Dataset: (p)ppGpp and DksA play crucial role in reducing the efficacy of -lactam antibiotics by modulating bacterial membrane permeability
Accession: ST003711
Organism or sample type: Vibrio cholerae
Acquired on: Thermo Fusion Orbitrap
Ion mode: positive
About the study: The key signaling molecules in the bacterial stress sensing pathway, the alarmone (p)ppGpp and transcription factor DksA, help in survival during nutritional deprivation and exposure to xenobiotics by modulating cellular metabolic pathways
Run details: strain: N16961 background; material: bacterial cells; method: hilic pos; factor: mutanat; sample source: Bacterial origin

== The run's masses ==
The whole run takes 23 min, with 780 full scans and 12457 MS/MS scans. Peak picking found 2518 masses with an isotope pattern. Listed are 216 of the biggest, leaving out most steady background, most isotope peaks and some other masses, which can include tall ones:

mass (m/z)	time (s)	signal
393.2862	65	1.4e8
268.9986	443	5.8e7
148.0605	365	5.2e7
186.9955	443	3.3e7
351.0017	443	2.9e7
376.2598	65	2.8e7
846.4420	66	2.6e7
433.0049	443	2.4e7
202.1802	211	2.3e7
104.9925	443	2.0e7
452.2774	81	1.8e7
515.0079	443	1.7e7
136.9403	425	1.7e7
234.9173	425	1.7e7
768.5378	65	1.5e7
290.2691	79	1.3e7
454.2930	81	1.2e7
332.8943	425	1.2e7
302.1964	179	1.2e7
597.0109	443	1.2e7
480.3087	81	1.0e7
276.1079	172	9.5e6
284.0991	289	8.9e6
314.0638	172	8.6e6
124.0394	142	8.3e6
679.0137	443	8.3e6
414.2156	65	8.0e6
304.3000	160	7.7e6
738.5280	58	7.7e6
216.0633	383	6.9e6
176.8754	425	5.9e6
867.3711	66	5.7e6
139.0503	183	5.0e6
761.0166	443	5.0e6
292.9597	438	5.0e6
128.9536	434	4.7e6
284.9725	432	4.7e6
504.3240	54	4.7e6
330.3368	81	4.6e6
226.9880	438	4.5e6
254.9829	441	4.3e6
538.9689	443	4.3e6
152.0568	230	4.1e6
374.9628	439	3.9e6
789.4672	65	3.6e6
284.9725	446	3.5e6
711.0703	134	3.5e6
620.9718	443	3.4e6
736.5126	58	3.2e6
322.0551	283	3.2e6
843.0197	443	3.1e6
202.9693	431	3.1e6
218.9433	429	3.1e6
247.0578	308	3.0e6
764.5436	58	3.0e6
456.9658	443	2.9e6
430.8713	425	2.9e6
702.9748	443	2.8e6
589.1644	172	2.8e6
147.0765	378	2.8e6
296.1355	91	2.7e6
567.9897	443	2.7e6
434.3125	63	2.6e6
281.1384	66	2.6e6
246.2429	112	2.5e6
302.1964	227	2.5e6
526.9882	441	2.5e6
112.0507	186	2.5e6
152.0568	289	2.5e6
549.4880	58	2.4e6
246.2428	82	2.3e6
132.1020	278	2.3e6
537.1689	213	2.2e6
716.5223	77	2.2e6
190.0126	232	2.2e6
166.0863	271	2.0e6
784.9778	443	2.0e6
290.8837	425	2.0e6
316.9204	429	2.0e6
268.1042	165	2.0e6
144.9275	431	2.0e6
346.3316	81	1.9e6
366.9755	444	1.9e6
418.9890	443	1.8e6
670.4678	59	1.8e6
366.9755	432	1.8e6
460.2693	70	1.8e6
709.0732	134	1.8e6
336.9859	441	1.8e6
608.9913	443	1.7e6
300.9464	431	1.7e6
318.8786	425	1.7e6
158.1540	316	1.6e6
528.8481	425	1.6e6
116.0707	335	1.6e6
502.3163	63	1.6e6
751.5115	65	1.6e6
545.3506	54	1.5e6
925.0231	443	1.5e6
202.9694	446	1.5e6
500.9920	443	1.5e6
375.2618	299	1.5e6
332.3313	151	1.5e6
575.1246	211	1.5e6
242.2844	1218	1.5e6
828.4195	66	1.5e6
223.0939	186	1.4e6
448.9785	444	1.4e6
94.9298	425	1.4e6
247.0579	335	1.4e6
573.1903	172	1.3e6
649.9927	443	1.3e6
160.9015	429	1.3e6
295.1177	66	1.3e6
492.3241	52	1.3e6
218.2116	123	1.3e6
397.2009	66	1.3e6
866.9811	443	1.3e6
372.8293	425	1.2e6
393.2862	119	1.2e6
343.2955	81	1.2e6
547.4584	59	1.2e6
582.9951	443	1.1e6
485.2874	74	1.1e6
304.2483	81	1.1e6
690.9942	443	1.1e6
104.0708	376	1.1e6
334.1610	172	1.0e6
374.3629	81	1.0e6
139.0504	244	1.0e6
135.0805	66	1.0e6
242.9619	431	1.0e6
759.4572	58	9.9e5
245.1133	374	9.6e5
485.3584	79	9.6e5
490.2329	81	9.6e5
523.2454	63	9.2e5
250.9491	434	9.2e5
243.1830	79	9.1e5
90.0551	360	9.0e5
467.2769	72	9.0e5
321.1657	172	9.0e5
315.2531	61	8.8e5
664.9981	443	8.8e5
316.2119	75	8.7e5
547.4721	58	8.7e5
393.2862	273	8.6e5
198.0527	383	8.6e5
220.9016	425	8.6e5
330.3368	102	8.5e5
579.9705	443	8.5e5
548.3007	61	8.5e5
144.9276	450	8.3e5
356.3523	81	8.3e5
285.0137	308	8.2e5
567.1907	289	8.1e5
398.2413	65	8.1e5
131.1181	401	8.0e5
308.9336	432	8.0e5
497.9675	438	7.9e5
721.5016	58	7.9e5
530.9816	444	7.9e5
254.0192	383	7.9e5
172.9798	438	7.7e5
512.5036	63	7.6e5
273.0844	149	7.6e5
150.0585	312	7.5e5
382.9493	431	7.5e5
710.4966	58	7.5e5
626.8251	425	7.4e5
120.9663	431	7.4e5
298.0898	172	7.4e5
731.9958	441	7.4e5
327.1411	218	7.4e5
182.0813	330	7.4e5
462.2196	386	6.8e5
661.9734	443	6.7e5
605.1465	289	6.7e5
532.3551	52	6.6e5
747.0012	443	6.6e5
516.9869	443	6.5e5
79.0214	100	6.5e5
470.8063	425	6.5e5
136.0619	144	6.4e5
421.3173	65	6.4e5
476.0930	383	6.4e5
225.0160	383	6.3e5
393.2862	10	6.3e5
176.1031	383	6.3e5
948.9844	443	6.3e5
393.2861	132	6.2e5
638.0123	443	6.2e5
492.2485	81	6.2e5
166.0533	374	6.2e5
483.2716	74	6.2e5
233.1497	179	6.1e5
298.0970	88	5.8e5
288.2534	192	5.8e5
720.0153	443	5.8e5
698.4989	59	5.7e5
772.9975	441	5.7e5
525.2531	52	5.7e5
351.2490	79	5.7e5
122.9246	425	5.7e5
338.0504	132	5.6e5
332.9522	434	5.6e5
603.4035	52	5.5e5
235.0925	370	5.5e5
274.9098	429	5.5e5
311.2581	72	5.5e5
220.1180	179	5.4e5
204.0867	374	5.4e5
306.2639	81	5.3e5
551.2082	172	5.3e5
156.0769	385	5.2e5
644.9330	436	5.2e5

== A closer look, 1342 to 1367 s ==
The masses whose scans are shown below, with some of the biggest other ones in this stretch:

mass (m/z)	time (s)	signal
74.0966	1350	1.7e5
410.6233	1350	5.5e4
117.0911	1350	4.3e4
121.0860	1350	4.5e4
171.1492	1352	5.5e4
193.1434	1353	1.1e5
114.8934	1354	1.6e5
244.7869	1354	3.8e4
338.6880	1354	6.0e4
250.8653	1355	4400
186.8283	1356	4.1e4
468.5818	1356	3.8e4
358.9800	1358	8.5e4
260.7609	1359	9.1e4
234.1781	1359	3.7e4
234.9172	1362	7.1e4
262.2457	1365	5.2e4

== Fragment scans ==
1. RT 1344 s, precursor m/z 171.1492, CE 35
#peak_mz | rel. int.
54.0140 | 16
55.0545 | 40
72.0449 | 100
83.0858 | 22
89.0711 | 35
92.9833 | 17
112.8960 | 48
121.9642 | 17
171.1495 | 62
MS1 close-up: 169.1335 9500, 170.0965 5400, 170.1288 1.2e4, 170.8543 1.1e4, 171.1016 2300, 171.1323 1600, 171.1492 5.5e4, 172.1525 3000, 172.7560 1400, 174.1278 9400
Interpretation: [M+H]+ of C9H18N2O; best candidate, uncertain: 3-Cyclohexyl-1,1-dimethylurea, CN(C)C(=O)NC1CCCCC1. Confidence 0.59.
Peaks:
  m/z 171.1495 C9H19N2O+ (precursor)
  m/z 89.0711 C3H9N2O+ (loss of C6H10)
  m/z 83.0858 C6H11+ (loss of C3H8N2O)
  m/z 72.0449 C3H6NO+ (loss of C6H13N)
  m/z 55.0545 C4H7+
Ranked candidates for C9H18N2O [M+H]+:
  3-Cyclohexyl-1,1-dimethylurea, CN(C)C(=O)NC1CCCCC1 (0.59)
  N,N,4,4,6-pentamethyl-5,6-dihydro-1,3-oxazin-2-amine, CC1CC(C)(C)N=C(N(C)C)O1 (0.05)
  something else (0.36)

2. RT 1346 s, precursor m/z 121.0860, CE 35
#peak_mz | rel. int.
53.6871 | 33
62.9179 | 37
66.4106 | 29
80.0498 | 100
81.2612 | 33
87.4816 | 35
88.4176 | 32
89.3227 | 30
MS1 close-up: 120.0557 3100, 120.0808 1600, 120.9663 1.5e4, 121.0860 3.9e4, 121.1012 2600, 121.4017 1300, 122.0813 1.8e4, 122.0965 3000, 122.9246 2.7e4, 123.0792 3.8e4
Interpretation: Composition C5H13O3+; not identified further. This scan alone may not settle the call. Much of the strong signal is not assigned to this ion.

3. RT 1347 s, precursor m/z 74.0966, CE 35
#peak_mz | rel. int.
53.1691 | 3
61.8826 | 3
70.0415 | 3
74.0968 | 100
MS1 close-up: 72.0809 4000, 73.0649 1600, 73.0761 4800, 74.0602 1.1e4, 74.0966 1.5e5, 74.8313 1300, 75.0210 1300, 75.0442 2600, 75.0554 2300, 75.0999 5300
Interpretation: Best ion formula, uncertain: C4H12N+. This scan alone may not settle the call.

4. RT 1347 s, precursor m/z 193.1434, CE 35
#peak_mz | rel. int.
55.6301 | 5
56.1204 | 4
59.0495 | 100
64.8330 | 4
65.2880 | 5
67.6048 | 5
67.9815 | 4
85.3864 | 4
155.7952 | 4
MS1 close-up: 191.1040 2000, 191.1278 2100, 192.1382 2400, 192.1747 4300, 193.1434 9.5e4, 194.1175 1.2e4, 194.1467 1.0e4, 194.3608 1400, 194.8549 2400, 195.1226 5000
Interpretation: Ion C9H21O4+, likely [M+H]+ of C9H20O4; structure open. Confidence 0.91. Likely class: Organooxygen compounds. This scan alone may not settle the call.
Peaks:
  m/z 59.0495 C3H7O+
Ranked candidates for C9H20O4 [M+H]+:
  2-[2-(2-hydroxypropoxy)propoxy]propan-1-ol, CC(O)COC(C)COC(C)CO (0.17)
  1-[2-(2-hydroxypropoxy)propoxy]propan-2-ol, CC(O)COCC(C)OCC(C)O (0.09)
  3-[3-(3-hydroxypropoxy)propoxy]propan-1-ol, OCCCOCCCOCCCO (0.06)
  something else (0.68)

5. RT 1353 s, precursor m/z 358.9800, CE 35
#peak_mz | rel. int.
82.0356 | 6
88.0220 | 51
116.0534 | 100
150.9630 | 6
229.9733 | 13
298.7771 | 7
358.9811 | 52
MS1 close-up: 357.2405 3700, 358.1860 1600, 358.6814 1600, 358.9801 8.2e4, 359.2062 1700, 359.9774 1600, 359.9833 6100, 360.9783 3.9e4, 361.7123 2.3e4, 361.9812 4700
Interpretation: Probably not a sample metabolite as such: aluminium adduct ion, AlC15H8O7S+. Confidence 0.62.

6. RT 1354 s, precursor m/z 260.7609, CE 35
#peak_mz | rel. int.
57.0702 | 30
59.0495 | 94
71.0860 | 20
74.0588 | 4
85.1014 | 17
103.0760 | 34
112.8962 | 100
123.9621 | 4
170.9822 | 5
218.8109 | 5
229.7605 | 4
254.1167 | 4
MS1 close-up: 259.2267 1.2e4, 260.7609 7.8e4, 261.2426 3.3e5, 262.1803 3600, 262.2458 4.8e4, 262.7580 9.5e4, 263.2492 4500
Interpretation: Unassigned. The spectrum may be mixed.

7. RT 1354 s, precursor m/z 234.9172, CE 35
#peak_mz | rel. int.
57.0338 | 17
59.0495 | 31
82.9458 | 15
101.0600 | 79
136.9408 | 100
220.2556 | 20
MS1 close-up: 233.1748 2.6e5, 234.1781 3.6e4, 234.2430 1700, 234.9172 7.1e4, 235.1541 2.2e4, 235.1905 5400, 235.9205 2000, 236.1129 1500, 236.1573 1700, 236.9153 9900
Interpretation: Neutral losses: H3PO4 to 136.9408.

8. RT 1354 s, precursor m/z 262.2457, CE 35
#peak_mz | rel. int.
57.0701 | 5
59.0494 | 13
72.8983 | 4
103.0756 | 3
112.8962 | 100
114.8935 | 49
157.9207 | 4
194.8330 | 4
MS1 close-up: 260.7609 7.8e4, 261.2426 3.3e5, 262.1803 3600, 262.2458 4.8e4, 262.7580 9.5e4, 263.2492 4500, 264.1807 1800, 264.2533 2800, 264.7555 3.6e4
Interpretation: Composition C15H33O3+; not identified further. What was isolated is the M+1 isotope of that ion. The spectrum may be mixed.

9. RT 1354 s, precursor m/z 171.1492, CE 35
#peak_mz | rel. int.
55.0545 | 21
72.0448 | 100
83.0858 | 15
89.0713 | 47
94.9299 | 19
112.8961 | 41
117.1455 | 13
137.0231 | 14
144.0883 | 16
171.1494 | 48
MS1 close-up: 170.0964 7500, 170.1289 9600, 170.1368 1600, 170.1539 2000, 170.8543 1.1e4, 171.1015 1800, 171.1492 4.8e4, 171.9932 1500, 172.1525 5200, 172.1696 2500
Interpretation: [M+H]+ of C9H18N2O; best candidate, uncertain: 3-Cyclohexyl-1,1-dimethylurea, CN(C)C(=O)NC1CCCCC1. Confidence 0.60.
Peaks:
  m/z 171.1494 C9H19N2O+ (precursor)
  m/z 89.0713 C3H9N2O+ (loss of C6H10)
  m/z 83.0858 C6H11+ (loss of C3H8N2O)
  m/z 72.0448 C3H6NO+ (loss of C6H13N)
  m/z 55.0545 C4H7+
Ranked candidates for C9H18N2O [M+H]+:
  3-Cyclohexyl-1,1-dimethylurea, CN(C)C(=O)NC1CCCCC1 (0.60)
  N,N,4,4,6-pentamethyl-5,6-dihydro-1,3-oxazin-2-amine, CC1CC(C)(C)N=C(N(C)C)O1 (0.05)
  something else (0.35)

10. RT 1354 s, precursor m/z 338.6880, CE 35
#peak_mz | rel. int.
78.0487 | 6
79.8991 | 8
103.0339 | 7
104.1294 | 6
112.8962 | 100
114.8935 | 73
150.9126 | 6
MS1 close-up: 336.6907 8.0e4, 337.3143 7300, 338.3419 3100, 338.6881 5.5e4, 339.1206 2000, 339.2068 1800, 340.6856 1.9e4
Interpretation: Likely inorganic or metal-containing ion. This scan alone may not settle the call. Confidence 0.78.

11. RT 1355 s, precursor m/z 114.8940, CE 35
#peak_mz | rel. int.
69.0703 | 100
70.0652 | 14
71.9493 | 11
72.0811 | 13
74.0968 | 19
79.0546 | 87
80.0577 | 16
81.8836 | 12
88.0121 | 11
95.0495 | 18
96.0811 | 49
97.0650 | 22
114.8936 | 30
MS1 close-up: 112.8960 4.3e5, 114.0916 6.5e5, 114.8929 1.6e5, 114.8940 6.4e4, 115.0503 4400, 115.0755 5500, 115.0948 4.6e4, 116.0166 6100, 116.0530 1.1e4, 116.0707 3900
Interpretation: Not annotated.

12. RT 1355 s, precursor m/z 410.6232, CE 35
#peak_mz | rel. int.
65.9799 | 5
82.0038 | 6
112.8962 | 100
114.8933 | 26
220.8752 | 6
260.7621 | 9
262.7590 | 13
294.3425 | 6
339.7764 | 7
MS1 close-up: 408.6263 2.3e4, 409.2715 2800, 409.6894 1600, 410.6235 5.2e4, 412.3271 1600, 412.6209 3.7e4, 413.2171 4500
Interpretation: Likely inorganic or metal-containing ion. This scan alone may not settle the call. Confidence 0.78.

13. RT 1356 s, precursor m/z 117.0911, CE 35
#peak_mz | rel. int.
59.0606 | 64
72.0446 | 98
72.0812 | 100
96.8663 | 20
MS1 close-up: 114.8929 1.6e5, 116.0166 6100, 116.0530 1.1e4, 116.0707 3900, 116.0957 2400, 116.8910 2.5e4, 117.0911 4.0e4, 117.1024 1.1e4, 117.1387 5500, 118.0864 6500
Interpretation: Best ion formula, uncertain: C6H13O2+. Much of the strong signal is not assigned to this ion. The spectrum may be mixed.

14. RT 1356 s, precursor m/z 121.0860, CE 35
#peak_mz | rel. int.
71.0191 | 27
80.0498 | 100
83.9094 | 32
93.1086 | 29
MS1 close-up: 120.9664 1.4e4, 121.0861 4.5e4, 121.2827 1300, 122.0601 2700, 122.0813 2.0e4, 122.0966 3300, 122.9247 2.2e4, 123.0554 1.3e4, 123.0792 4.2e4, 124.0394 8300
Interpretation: Best ion formula, uncertain: C5H13O3+. Much of the strong signal is not assigned to this ion.

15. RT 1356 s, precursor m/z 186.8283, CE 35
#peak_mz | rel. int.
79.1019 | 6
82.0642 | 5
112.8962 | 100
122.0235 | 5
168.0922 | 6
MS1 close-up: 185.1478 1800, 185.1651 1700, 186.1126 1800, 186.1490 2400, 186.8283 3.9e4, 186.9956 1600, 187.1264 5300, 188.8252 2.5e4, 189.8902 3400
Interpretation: Likely inorganic or metal-containing ion. This scan alone may not settle the call. Confidence 0.78.

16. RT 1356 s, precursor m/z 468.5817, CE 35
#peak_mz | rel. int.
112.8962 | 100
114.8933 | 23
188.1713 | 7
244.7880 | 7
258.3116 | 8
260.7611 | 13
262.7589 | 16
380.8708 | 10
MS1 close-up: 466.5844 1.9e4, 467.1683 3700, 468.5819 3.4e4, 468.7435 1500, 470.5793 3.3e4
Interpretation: Likely inorganic or metal-containing ion. Confidence 0.80.

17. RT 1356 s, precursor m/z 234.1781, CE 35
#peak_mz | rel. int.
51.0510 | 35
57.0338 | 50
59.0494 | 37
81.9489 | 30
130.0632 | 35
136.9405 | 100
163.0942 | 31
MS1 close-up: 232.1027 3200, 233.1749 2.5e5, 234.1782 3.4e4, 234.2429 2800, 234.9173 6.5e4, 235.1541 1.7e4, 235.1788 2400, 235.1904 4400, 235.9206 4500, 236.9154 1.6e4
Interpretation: Composition C12H25O4+; not identified further. What was isolated is the M+1 isotope of that ion. The spectrum may be mixed.

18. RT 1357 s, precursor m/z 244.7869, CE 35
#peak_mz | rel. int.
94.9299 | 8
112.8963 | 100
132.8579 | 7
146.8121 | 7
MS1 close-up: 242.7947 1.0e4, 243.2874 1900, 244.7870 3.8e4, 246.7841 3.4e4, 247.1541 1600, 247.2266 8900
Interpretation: Likely inorganic or metal-containing ion. This scan alone may not settle the call. Confidence 0.78.

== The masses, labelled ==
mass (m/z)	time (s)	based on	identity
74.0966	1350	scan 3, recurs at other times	tentatively C4H12N+ (perhaps background, or a peak's tail)
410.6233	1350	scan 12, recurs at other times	probably an inorganic or metal-containing ion (perhaps background, or a peak's tail)
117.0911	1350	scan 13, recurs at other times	tentatively C6H13O2+ (the spectrum may be mixed) (perhaps background, or a peak's tail)
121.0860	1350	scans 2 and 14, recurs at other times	probably C5H13O3+ (the spectrum may be mixed) (perhaps background, or a peak's tail)
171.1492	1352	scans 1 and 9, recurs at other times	tentatively 3-Cyclohexyl-1,1-dimethylurea, C9H18N2O [M+H]+ (perhaps background, or a peak's tail)
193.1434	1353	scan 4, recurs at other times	probably C9H20O4 [M+H]+ (perhaps background, or a peak's tail)
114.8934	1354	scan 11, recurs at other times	unknown (perhaps background, or a peak's tail)
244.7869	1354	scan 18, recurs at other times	probably an inorganic or metal-containing ion (perhaps background, or a peak's tail)
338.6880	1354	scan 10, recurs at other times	probably an inorganic or metal-containing ion (perhaps background, or a peak's tail)
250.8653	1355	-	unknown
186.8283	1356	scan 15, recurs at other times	probably an inorganic or metal-containing ion (perhaps background, or a peak's tail)
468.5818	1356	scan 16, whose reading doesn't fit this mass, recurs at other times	unknown (perhaps background, or a peak's tail)
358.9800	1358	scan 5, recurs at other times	probably an aluminium adduct ion (perhaps background, or a peak's tail)
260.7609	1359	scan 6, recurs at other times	unknown (perhaps background, or a peak's tail)
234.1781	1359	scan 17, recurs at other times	perhaps an isotope peak of C12H25O4+ (perhaps background, or a peak's tail)
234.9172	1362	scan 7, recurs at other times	unknown (perhaps background, or a peak's tail)
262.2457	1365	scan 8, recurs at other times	perhaps an isotope peak of C15H33O3+ (perhaps background, or a peak's tail)